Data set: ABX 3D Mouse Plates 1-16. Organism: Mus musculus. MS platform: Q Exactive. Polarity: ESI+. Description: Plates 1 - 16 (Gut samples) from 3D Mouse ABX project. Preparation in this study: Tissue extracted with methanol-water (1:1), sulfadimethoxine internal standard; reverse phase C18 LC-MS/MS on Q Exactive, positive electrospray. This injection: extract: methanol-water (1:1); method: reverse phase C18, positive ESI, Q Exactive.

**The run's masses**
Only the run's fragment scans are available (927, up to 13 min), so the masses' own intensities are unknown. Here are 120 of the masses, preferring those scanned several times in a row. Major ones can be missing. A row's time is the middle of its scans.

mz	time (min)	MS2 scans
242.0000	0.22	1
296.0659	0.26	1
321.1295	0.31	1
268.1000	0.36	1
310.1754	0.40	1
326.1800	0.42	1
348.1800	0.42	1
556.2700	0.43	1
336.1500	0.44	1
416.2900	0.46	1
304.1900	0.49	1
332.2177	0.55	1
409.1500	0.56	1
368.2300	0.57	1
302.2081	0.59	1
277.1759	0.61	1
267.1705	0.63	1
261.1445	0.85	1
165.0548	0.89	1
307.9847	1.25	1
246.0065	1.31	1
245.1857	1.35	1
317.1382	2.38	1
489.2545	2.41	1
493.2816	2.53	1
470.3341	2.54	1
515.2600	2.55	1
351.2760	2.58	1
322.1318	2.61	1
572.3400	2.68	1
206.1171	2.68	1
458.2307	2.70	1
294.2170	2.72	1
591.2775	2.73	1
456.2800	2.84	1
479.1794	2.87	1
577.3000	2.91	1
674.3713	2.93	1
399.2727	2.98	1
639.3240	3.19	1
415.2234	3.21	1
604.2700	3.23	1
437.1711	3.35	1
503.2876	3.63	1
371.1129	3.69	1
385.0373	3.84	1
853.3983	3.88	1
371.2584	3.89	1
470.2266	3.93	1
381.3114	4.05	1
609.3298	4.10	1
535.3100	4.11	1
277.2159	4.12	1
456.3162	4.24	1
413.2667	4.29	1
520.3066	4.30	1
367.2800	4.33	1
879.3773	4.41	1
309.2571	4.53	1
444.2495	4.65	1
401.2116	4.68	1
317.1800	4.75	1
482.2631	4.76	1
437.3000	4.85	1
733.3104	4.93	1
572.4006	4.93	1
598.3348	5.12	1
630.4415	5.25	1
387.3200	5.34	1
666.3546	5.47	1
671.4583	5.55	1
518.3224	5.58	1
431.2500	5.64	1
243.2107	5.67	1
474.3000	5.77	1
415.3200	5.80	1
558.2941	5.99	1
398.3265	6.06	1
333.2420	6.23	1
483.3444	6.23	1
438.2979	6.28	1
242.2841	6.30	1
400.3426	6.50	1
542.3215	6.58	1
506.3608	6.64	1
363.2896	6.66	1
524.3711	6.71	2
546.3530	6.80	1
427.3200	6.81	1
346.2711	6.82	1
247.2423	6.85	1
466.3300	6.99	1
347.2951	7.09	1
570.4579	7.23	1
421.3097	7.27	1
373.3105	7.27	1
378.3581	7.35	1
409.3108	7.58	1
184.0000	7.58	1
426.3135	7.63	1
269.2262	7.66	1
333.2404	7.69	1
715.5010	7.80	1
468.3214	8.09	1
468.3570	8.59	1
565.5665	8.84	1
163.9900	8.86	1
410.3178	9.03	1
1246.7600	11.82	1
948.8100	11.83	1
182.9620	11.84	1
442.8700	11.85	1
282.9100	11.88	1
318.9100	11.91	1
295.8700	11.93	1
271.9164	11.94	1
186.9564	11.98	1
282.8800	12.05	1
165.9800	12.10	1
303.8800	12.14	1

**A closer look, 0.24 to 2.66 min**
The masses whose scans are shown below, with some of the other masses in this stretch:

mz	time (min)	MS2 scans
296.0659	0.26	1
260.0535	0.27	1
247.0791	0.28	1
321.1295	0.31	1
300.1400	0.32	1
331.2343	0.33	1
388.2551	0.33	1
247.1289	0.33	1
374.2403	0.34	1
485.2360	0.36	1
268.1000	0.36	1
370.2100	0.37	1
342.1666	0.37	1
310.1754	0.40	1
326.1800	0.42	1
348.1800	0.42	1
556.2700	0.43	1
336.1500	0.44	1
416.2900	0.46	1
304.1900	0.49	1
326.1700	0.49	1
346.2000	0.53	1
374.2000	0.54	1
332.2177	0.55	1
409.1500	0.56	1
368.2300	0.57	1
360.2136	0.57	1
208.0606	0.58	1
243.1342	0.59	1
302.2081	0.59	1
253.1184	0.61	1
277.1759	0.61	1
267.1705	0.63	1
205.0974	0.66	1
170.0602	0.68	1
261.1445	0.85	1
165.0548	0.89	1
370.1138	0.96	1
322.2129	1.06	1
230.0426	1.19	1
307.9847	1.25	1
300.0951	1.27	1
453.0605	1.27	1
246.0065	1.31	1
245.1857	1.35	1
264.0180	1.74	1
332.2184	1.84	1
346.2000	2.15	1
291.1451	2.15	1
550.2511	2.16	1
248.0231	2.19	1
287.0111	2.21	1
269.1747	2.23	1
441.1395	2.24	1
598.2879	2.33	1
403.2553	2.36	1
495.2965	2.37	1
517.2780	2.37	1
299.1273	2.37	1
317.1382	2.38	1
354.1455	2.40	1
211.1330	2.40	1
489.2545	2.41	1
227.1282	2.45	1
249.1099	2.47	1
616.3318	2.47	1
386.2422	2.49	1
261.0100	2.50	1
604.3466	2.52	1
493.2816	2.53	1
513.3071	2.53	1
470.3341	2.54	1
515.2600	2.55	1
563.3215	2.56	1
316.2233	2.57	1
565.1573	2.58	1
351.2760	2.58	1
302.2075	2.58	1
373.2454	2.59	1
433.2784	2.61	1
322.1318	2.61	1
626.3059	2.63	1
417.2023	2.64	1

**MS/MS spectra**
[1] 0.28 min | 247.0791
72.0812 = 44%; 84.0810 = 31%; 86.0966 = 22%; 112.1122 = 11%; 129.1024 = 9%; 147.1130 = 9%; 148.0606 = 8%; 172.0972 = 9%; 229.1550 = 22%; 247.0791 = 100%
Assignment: Small ions: 84.0810 C5H10N+, 72.0812 C4H10N+. Possible markers: 84.0810 (lysine or pipecolate immonium).

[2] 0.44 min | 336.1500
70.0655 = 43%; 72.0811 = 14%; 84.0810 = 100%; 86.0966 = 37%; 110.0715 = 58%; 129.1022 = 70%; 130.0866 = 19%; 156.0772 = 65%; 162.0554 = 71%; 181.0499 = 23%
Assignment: Small ions: 130.0866 C6H12NO2+, 110.0715 C5H8N3+, 86.0966 C5H12N+, 84.0810 C5H10N+, 72.0811 C4H10N+, 70.0655 C4H8N+. Possible markers: 110.0715 (histidine immonium), 86.0966 (leucine or isoleucine immonium), 84.0810 (lysine or pipecolate immonium).

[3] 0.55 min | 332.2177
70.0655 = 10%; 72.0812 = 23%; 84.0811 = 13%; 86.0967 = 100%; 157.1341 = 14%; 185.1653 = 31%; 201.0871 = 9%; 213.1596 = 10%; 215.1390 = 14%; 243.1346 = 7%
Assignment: Likely formula C15H29N3O5 ([M+H]+, ion C15H30N3O5+).
Ranked candidates for C15H29N3O5 [M+H]+:
  Leu-Val-Thr, CC(C)CC(N)C(=O)NC(C(=O)NC(C(=O)O)C(C)O)C(C)C, p=0.08
  Ile-Val-Thr, CCC(C)C(N)C(=O)NC(C(=O)NC(C(=O)O)C(C)O)C(C)C, p=0.03
  none of these, p=0.89
Peak assignments:
  70.0655 C4H8N+
  72.0812 C4H10N+
  84.0811 C5H10N+
  86.0967 C5H12N+
  157.1341 C8H17N2O+
  185.1653 C10H21N2O+
  201.0871 C8H13N2O4+
  213.1596 C11H21N2O2+
  215.1390 C10H19N2O3+
  243.1346 C11H19N2O4+ loss of C4H11NO

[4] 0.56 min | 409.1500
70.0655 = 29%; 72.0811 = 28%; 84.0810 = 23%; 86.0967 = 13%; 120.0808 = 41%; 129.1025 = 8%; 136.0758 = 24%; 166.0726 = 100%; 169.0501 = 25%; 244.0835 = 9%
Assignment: Tentative formulas, best first: C13H25N6O7S+, score 0.27. Small ions: 166.0726 C6H8N5O+, 136.0758 C8H10NO+, 129.1025 C6H13N2O+, 120.0808 C8H10N+, 86.0967 C5H12N+, 84.0810 C5H10N+, 72.0811 C4H10N+, 70.0655 C4H8N+. Possible markers: 136.0758 (tyrosine immonium), 120.0808 (phenylalanine immonium), 84.0810 (lysine or pipecolate immonium).

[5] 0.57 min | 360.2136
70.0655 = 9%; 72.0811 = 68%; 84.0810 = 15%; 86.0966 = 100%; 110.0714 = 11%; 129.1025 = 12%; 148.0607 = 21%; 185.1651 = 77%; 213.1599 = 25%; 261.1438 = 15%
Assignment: Likely formula C16H29N3O6 ([M+H]+, ion C16H30N3O6+).
Ranked candidates for C16H29N3O6 [M+H]+:
  Ile-Val-Glu, CCC(C)C(N)C(=O)NC(C(=O)NC(CCC(=O)O)C(=O)O)C(C)C, p=0.48
  Leu-Val-Glu, CC(C)CC(N)C(=O)NC(C(=O)NC(CCC(=O)O)C(=O)O)C(C)C, p=0.06
  Val-Ile-Glu, CCC(C)C(NC(=O)C(N)C(C)C)C(=O)NC(CCC(=O)O)C(=O)O, p=0.04
  none of these, p=0.42
Peak assignments:
  70.0655 C4H8N+
  72.0811 C4H10N+
  84.0810 C5H10N+
  86.0966 C5H12N+
  110.0714 C5H8N3+
  129.1025 C6H13N2O+
  148.0607 C5H10NO4+
  185.1651 C10H21N2O+
  213.1599 C11H21N2O2+
  261.1438 C11H21N2O5+ loss of C5H9NO

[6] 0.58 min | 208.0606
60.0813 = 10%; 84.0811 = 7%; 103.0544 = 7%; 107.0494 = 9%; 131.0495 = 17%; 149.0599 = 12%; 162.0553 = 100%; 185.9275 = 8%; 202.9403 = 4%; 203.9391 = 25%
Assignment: Likely formula C10H9NO4 ([M+H]+, ion C10H10NO4+).
Peak assignments:
  103.0544 C8H7+
  107.0494 C7H7O+
  131.0495 C9H7O+ loss of CH3NO3
  149.0599 C9H9O2+ loss of CHNO2
  162.0553 C9H8NO2+ loss of CH2O2

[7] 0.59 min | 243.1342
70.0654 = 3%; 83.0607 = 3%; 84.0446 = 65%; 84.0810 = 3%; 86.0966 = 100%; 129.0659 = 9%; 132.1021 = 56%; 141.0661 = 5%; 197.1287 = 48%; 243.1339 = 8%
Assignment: Likely formula C11H18N2O4 ([M+H]+, ion C11H19N2O4+). Class: Carboxylic acids and derivatives.
Ranked candidates for C11H18N2O4 [M+H]+:
  3-(5-butan-2-yl-3,6-dioxopiperazin-2-yl)propanoic acid, CCC(C)C1NC(=O)C(CCC(=O)O)NC1=O, p=0.07
  PyroglutamylIsoleucine, CCC(C)C(NC(=O)C1CCC(=O)N1)C(=O)O, p=0.06
  Pyroglutamylleucine, CC(C)CC(NC(=O)C1CCC(=O)N1)C(=O)O, p=0.05
  none of these, p=0.82
Peak assignments:
  84.0446 C4H6NO+
  86.0966 C5H12N+
  129.0659 C5H9N2O2+
  132.1021 C6H14NO2+
  141.0661 C6H9N2O2+
  197.1287 C10H17N2O2+ loss of CH2O2
  243.1339 precursor

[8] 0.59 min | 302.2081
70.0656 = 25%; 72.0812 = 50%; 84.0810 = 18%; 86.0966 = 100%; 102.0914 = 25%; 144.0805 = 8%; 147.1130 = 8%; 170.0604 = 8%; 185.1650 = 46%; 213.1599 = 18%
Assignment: Likely formula C14H27N3O4 ([M+H]+, ion C14H28N3O4+).
Ranked candidates for C14H27N3O4 [M+H]+:
  Ile-Val-Ala, CCC(C)C(N)C(=O)NC(C(=O)NC(C)C(=O)O)C(C)C, p=0.07
  Leu-Val-Ala, CC(C)CC(N)C(=O)NC(C(=O)NC(C)C(=O)O)C(C)C, p=0.06
  none of these, p=0.87
Peak assignments:
  70.0656 C4H8N+
  72.0812 C4H10N+
  84.0810 C5H10N+
  86.0966 C5H12N+
  102.0914 C5H12NO+
  144.0805 C10H10N+
  147.1130 C6H15N2O2+
  185.1650 C10H21N2O+
  213.1599 C11H21N2O2+ loss of C3H7NO2

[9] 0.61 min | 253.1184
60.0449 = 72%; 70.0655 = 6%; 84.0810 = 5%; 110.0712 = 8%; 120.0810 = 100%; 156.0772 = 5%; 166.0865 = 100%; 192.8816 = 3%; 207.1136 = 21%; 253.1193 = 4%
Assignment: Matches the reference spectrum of Ser-phe. Formula C12H16N2O4, ion [M+H]+, structure NC(CO)C(=O)NC(Cc1ccccc1)C(=O)O.
Peak assignments:
  60.0449 C2H6NO+
  70.0655 C4H8N+
  84.0810 C5H10N+
  120.0810 C8H10N+ phenylalanine immonium
  166.0865 C9H12NO2+ from *NC(Cc1ccccc1)C(=O)O
  207.1136 C11H15N2O2+ loss of CH2O2
  253.1193 precursor

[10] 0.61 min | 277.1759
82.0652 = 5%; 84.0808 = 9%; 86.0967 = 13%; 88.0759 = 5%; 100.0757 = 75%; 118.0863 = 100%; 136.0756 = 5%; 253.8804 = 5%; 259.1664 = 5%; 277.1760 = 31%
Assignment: Likely formula C12H24N2O5 ([M+H]+, ion C12H25N2O5+).
Peak assignments:
  82.0652 C5H8N+
  84.0808 C5H10N+
  86.0967 C5H12N+
  88.0759 C4H10NO+
  100.0757 C5H10NO+
  118.0863 C5H12NO2+
  136.0756 C8H10NO+
  259.1664 C12H23N2O4+ loss of H2O
  277.1760 precursor

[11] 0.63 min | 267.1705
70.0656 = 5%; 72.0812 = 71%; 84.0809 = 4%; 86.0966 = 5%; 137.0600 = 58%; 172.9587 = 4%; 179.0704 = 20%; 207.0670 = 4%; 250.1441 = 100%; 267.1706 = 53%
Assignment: Likely formula C14H22N2O3 ([M+H]+, ion C14H23N2O3+).
Ranked candidates for C14H22N2O3 [M+H]+:
  COc1cc(CCC(=O)NCCCCN)ccc1O, p=0.52
  none of these, p=0.48
Peak assignments:
  70.0656 C4H8N+
  72.0812 C4H10N+
  86.0966 C5H12N+
  137.0600 C8H9O2+
  179.0704 C10H11O3+ loss of C4H12N2
  250.1441 C14H20NO3+ loss of NH3
  267.1706 precursor

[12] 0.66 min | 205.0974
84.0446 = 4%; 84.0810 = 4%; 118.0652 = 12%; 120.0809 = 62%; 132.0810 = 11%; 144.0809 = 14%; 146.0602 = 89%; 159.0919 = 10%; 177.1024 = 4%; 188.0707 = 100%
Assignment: Ion formula C11H13N2O2+; adduct and structure open.
Ranked candidates for C11H12N2O2 [M+H]+:
  O=C1CNC(=O)C(Cc2ccccc2)N1, p=0.25
  none of these, p=0.75
Peak assignments:
  84.0810 C5H10N+
  118.0652 C8H8N+ loss of C3H5NO2
  120.0809 C8H10N+ loss of C3H3NO2
  132.0810 C9H10N+ loss of C2H3NO2
  144.0809 C10H10N+ loss of CH3NO2
  146.0602 C9H8NO+ loss of C2H5NO
  159.0919 C10H11N2+ loss of CH2O2
  177.1024 C10H13N2O+ loss of CO
  188.0707 C11H10NO2+ loss of NH3

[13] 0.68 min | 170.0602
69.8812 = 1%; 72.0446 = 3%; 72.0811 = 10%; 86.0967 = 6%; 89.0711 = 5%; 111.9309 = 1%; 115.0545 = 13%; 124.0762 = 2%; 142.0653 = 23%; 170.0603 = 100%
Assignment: Ion formula C11H8NO+; adduct and structure open.
Peak assignments:
  115.0545 C9H7+ loss of C2HNO
  142.0653 C10H8N+ loss of CO
  170.0603 precursor

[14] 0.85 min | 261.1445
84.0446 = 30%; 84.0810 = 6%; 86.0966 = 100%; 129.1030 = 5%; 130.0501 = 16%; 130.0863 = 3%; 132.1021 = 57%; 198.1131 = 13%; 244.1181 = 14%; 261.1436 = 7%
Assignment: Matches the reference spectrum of gamma-Glutamylleucine. Formula C11H20N2O5, ion [M+H]+, structure CC(C)CC(NC(=O)CCC(N)C(=O)O)C(=O)O. Regioisomers cannot be ruled out by MS2.
Peak assignments:
  84.0446 C4H6NO+
  86.0966 C5H12N+
  130.0501 C5H8NO3+
  132.1021 C6H14NO2+
  198.1131 C10H16NO3+ loss of CH5NO2
  244.1181 C11H18NO5+ loss of NH3
  261.1436 precursor

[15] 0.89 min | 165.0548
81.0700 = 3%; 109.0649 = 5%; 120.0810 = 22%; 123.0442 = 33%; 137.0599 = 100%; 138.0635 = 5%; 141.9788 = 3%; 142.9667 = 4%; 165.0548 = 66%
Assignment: Level 4: C9H9O3+.
Peak assignments:
  109.0649 C7H9O+ loss of C2O2
  123.0442 C7H7O2+ loss of C2H2O
  137.0599 C8H9O2+ loss of CO
  165.0548 precursor

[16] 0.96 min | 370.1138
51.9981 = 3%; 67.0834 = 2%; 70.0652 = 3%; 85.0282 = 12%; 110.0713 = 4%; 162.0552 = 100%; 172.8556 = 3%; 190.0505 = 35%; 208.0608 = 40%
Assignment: Ion formula C16H20NO9+; adduct and structure open.
Peak assignments:
  85.0282 C4H5O2+
  162.0552 C9H8NO2+
  190.0505 C10H8NO3+
  208.0608 C10H10NO4+

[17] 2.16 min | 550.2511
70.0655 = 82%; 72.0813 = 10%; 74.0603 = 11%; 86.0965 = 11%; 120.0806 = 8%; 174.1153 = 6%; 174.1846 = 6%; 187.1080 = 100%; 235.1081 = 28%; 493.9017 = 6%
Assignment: Likely formula C25H35N5O9 ([M+H]+, ion C25H36N5O9+).
Ranked candidates for C25H35N5O9 [M+H]+:
  CC(NC(=O)C1CCCN1C(=O)C(NC(=O)C(Cc1ccccc1)NC(=O)C(N)CC(=O)O)C(C)O)C(=O)O (in silico), p=0.20
  none of these, p=0.80
Peak assignments:
  70.0655 C4H8N+
  72.0813 C4H10N+
  74.0603 C3H8NO+
  86.0965 C5H12N+
  120.0806 C8H10N+
  174.1846 C10H24NO+
  187.1080 C8H15N2O3+
  235.1081 C12H15N2O3+

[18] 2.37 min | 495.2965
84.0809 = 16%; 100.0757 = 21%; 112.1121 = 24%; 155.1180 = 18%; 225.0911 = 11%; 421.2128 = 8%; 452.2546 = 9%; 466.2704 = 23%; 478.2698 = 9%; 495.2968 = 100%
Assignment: Likely formula C28H38N4O4 ([M+H]+, ion C28H39N4O4+). Class: Macrolactams.
Ranked candidates for C28H38N4O4 [M+H]+:
  O=C1CC2NCCCNCCCCN(CCCN1)C(=O)CCc1ccc(O)c(c1)Oc1ccc2cc1 (in silico), p=0.18
  none of these, p=0.82
Peak assignments:
  84.0809 C5H10N+
  100.0757 C5H10NO+
  112.1121 C7H14N+
  155.1180 C8H15N2O+
  225.0911 C15H13O2+
  421.2128 C25H29N2O4+ loss of C3H10N2
  452.2546 C26H34N3O4+ loss of C2H5N
  466.2704 C27H36N3O4+ loss of CH3N
  478.2698 C28H36N3O4+ loss of NH3
  495.2968 precursor

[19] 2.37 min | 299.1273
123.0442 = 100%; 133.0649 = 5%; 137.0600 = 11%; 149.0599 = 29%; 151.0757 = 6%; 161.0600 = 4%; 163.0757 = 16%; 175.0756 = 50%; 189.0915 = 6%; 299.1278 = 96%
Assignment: Ion formula C18H19O4+; adduct and structure open.
Peak assignments:
  123.0442 C7H7O2+
  133.0649 C9H9O+
  137.0600 C8H9O2+
  149.0599 C9H9O2+
  151.0757 C9H11O2+
  161.0600 C10H9O2+
  163.0757 C10H11O2+
  175.0756 C11H11O2+
  189.0915 C12H13O2+
  299.1278 precursor

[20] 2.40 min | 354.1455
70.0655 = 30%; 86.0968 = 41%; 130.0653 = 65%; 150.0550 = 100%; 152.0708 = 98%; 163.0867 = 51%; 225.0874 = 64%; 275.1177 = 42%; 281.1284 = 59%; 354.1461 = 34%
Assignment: Likely formula C19H19N3O4 ([M+H]+, ion C19H20N3O4+).
Ranked candidates for C19H19N3O4 [M+H]+:
  Cc1ncc(CO)c(C2NC(C(=O)O)Cc3c2[nH]c2ccccc32)c1O, p=0.46
  Cc1ncc(CO)c(C=NC(Cc2c[nH]c3ccccc23)C(=O)O)c1O, p=0.09
  O=C(O)C1=CC(=CC=NC(Cc2c[nH]c3ccccc23)C(=O)O)CCN1, p=0.03
  none of these, p=0.42
Peak assignments:
  70.0655 C4H8N+
  86.0968 C5H12N+
  130.0653 C9H8N+
  150.0550 C8H8NO2+
  152.0708 C8H10NO2+
  163.0867 C9H11N2O+
  225.0874 C10H13N2O4+
  275.1177 C18H15N2O+ loss of CH5NO3
  281.1284 C17H17N2O2+ loss of C2H3NO2
  354.1461 precursor

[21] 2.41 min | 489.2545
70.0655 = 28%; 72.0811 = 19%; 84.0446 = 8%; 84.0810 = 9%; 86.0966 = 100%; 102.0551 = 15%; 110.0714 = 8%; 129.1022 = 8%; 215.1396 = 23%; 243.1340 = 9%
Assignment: Likely formula C21H36N4O9 ([M+H]+, ion C21H37N4O9+).
Peak assignments:
  70.0655 C4H8N+
  72.0811 C4H10N+
  84.0446 C4H6NO+
  84.0810 C5H10N+
  86.0966 C5H12N+
  102.0551 C4H8NO2+
  110.0714 C5H8N3+
  129.1022 C6H13N2O+
  215.1396 C10H19N2O3+
  243.1340 C11H19N2O4+

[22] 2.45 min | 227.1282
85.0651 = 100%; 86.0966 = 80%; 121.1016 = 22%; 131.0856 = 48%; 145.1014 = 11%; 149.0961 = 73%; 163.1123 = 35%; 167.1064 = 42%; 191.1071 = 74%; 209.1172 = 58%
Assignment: Precursor loses H2O to 209.1172, 2 H2O to 191.1071, C2H4O2 to 167.1064, CH2O2 + H2O to 163.1123. Small ions: 163.1123 C11H15O+, 121.1016 C9H13+, 86.0966 C5H12N+, 85.0651 C5H9O+. Possible markers: 86.0966 (leucine or isoleucine immonium).

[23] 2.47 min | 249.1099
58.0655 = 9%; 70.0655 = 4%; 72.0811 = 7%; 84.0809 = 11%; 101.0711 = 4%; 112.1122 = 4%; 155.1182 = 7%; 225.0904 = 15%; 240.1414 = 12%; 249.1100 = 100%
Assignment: Small ions: 155.1182 C8H15N2O+, 112.1122 C7H14N+, 101.0711 C4H9N2O+, 84.0809 C5H10N+, 72.0811 C4H10N+, 70.0655 C4H8N+, 58.0655 C3H8N+. Possible markers: 84.0809 (lysine or pipecolate immonium), 70.0655 (proline immonium).

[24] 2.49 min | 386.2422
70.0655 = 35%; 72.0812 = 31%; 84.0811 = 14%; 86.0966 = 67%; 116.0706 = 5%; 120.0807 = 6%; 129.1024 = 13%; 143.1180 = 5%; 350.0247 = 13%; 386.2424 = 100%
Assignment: Best ion formula, uncertain: C20H33N3NaO3+. This ion alone may not settle the call.
Peak assignments:
  70.0655 C4H8N+
  72.0812 C4H10N+
  84.0811 C5H10N+
  86.0966 C5H12N+
  116.0706 C5H10NO2+
  120.0807 C8H10N+
  129.1024 C6H13N2O+
  143.1180 C7H15N2O+
  386.2424 precursor

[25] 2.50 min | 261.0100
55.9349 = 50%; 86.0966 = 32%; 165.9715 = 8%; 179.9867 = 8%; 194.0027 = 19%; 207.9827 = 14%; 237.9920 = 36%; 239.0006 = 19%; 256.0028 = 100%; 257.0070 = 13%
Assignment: Probably not a sample metabolite as such: iron adduct ion, FeC11H11NO3+.

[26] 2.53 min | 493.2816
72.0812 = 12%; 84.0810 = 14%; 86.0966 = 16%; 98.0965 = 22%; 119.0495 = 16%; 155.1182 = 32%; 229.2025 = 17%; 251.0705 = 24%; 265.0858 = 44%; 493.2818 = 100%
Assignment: [M+H]+ of C28H36N4O4; a weak lead is O=C1C2c3cc(ccc3OC2c2ccc(O)cc2)C2CC(O)=NCCCN1CCCCNCCCN2 or something close to it.
Ranked candidates for C28H36N4O4 [M+H]+:
  O=C1C2c3cc(ccc3OC2c2ccc(O)cc2)C2CC(O)=NCCCN1CCCCNCCCN2, p=0.37
  O=C1CC2NCCCNCCCCN(CCCN1)C(=O)C=Cc1ccc(O)c(c1)Oc1ccc2cc1, p=0.06
  O=C1CC2NCCCCNCCCN(CCCN1)C(=O)C1c3cc2ccc3OC1c1ccc(O)cc1, p=0.04
  O=C1CC2NCCCNCCCCN(CCCN1)C(=O)C1c3c(cccc32)OC1c1ccc(O)cc1, p=0.04
  none of these, p=0.49
Peak assignments:
  72.0812 C4H10N+
  84.0810 C5H10N+
  86.0966 C5H12N+
  98.0965 C6H12N+
  119.0495 C8H7O+
  155.1182 C8H15N2O+
  229.2025 C11H25N4O+
  251.0705 C16H11O3+
  265.0858 C17H13O3+
  493.2818 precursor

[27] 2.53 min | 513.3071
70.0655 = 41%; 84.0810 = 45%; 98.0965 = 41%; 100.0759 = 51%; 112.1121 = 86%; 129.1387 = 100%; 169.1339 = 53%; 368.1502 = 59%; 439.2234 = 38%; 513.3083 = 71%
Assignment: Best ion formula, uncertain: C28H41N4O5+. This ion alone may not settle the call.
Peak assignments:
  70.0655 C4H8N+
  84.0810 C5H10N+
  98.0965 C6H12N+
  100.0759 C5H10NO+
  112.1121 C7H14N+
  129.1387 C7H17N2+
  169.1339 C9H17N2O+
  368.1502 C21H22NO5+
  439.2234 C25H31N2O5+ loss of C3H10N2
  513.3083 precursor

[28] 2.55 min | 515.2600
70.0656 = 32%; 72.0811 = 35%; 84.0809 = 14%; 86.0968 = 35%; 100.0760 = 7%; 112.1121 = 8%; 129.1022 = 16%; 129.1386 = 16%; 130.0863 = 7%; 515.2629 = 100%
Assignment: Tentative formulas, best first: C24H39N2O10+, score 0.58. If C24H39N2O10+: assigned product ions: 130.0863 C6H12NO2+, 129.1386 C7H17N2+, 129.1022 C6H13N2O+, 112.1121 C7H14N+, 100.0760 C5H10NO+, 86.0968 C5H12N+, 84.0809 C5H10N+, 72.0811 C4H10N+, 70.0656 C4H8N+.

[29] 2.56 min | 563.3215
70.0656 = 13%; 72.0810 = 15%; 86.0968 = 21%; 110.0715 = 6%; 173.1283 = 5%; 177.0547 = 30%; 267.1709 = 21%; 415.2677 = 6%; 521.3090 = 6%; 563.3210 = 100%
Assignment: Likely formula C30H44N4O5 ([M+Na]+, ion C30H44N4NaO5+). This ion alone may not settle the call.
Peak assignments:
  70.0656 C4H8N+
  72.0810 C4H10N+
  86.0968 C5H12N+
  110.0715 C5H8N3+
  173.1283 C8H17N2O2+
  177.0547 C10H9O3+
  267.1709 C14H23N2O3+
  415.2677 C21H36N4NaO3+
  521.3090 C28H42N4NaO4+ loss of C2H2O
  563.3210 precursor

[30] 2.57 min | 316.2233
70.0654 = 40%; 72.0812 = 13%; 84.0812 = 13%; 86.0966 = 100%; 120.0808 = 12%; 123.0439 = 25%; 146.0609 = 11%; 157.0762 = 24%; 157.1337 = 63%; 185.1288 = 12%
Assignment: [M+H]+ of C15H29N3O4; a weak lead is Ala-Leu-Ile, CCC(C)C(NC(=O)C(CC(C)C)NC(=O)C(C)N)C(=O)O or something close to it.
Peak assignments:
  70.0654 C4H8N+
  72.0812 C4H10N+
  84.0812 C5H10N+
  86.0966 C5H12N+
  120.0808 C8H10N+
  123.0439 C7H7O2+
  146.0609 C9H8NO+
  157.0762 C10H9N2+
  157.1337 C8H17N2O+
  185.1288 C9H17N2O2+

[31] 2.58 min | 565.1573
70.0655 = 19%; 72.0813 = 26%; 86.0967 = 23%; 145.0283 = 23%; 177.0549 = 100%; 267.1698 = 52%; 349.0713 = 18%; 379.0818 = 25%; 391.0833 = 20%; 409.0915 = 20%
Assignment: Small ions: 86.0967 C5H12N+, 72.0813 C4H10N+, 70.0655 C4H8N+. Possible markers: 86.0967 (leucine or isoleucine immonium), 70.0655 (proline immonium).

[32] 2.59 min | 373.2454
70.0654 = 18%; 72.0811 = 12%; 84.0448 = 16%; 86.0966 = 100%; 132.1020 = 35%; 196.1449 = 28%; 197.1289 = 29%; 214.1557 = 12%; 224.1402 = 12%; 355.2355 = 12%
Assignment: Likely formula C17H32N4O5 ([M+H]+, ion C17H33N4O5+).
Ranked candidates for C17H32N4O5 [M+H]+:
  Gln-Ile-Leu, CCC(C)C(NC(=O)C(N)CCC(N)=O)C(=O)NC(CC(C)C)C(=O)O, p=0.08
  Gln-Leu-Ile, CCC(C)C(NC(=O)C(CC(C)C)NC(=O)C(N)CCC(N)=O)C(=O)O, p=0.05
  Gln-Leu-Leu, CC(C)CC(NC(=O)C(CC(C)C)NC(=O)C(N)CCC(N)=O)C(=O)O, p=0.05
  none of these, p=0.82
Peak assignments:
  70.0654 C4H8N+
  72.0811 C4H10N+
  84.0448 C4H6NO+
  86.0966 C5H12N+
  132.1020 C6H14NO2+
  196.1449 C10H18N3O+
  197.1289 C10H17N2O2+
  214.1557 C10H20N3O2+
  224.1402 C11H18N3O2+
  355.2355 C17H31N4O4+ loss of H2O

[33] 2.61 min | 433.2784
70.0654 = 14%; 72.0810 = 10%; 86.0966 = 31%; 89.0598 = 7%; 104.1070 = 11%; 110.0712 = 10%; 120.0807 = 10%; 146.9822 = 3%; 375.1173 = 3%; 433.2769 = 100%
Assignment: Small ions: 120.0807 C8H10N+, 110.0712 C5H8N3+, 104.1070 C5H14NO+, 89.0598 C4H9O2+, 86.0966 C5H12N+, 72.0810 C4H10N+, 70.0654 C4H8N+. Possible markers: 120.0807 (phenylalanine immonium), 110.0712 (histidine immonium), 104.1070 (choline).

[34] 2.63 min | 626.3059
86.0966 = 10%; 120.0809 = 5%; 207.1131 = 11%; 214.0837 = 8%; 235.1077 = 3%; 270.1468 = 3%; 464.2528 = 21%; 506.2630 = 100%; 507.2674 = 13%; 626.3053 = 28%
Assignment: Precursor loses C6H10O5 to 464.2528. Small ions: 86.0966 C5H12N+.

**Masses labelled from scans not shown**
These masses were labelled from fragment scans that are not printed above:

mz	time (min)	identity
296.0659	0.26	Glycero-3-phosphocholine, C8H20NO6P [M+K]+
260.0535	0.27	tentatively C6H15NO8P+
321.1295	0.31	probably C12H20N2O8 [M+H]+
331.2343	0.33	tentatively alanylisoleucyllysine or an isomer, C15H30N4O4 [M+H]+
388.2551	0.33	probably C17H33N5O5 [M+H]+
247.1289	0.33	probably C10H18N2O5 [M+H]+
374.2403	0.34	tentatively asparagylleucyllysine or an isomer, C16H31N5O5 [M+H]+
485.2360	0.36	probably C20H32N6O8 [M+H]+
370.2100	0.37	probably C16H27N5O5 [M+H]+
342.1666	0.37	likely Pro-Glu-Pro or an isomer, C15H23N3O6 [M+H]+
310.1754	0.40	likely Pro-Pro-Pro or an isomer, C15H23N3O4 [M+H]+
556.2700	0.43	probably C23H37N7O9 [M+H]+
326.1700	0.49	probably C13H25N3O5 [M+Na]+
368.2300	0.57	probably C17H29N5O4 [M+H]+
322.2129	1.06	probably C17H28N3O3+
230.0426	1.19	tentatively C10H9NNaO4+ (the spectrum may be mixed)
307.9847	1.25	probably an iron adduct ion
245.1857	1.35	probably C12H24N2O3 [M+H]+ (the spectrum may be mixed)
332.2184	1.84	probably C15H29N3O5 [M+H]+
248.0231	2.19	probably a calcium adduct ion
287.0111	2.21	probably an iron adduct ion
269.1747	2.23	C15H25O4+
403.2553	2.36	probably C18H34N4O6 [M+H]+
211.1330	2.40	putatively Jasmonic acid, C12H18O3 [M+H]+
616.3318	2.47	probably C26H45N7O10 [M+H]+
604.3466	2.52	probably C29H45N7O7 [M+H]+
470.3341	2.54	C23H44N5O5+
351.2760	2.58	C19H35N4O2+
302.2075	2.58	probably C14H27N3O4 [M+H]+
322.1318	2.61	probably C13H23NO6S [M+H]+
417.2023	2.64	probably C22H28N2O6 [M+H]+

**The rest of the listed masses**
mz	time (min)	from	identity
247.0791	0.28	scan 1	unassigned
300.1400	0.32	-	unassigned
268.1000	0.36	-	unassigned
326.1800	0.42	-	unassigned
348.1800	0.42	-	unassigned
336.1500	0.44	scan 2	unassigned
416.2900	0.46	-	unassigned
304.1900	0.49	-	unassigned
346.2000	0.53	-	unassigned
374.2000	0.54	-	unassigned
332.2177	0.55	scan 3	probably C15H29N3O5 [M+H]+
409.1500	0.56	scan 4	unassigned
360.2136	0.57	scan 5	probably C16H29N3O6 [M+H]+
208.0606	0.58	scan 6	probably C10H9NO4 [M+H]+
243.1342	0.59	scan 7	probably C11H18N2O4 [M+H]+
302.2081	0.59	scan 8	probably C14H27N3O4 [M+H]+
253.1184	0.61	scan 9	putatively Ser-phe, C12H16N2O4 [M+H]+
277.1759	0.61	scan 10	probably C12H24N2O5 [M+H]+
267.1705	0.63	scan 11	probably C14H22N2O3 [M+H]+
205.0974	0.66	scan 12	C11H13N2O2+
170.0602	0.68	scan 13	C11H8NO+
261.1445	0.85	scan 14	putatively gamma-Glutamylleucine or an isomer, C11H20N2O5 [M+H]+
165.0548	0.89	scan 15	C9H9O3+
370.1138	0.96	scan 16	C16H20NO9+
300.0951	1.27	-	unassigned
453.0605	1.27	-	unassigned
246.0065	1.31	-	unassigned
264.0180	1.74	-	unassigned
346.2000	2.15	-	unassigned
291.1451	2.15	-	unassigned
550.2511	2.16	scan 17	probably C25H35N5O9 [M+H]+
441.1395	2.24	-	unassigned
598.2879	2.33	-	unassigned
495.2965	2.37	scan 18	probably C28H38N4O4 [M+H]+
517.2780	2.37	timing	probably [M+Na]+ of the molecule that gives 495.2965 (C28H38N4O4)
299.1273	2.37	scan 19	C18H19O4+
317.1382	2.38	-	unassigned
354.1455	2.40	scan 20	probably C19H19N3O4 [M+H]+
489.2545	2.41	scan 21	probably C21H36N4O9 [M+H]+
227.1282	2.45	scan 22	unassigned
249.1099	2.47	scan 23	unassigned
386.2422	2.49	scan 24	tentatively C20H33N3NaO3+
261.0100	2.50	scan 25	probably an iron adduct ion
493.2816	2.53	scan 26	tentatively O=C1C2c3cc(ccc3OC2c2ccc(O)cc2)C2CC(O)=NCCCN1CCCCNCCCN2 or an isomer, C28H36N4O4 [M+H]+
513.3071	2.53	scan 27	tentatively C28H41N4O5+
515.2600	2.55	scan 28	unassigned
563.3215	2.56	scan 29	probably C30H44N4O5 [M+Na]+
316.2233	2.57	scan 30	tentatively Ala-Leu-Ile or an isomer, C15H29N3O4 [M+H]+
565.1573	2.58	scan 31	unassigned
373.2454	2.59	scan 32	probably C17H32N4O5 [M+H]+
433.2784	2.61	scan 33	unassigned
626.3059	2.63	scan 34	unassigned

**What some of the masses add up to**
- At 2.37 min, 2 masses probably come from one molecule, C28H38N4O4: 495.2965 [M+H]+ and 517.2780 [M+Na]+.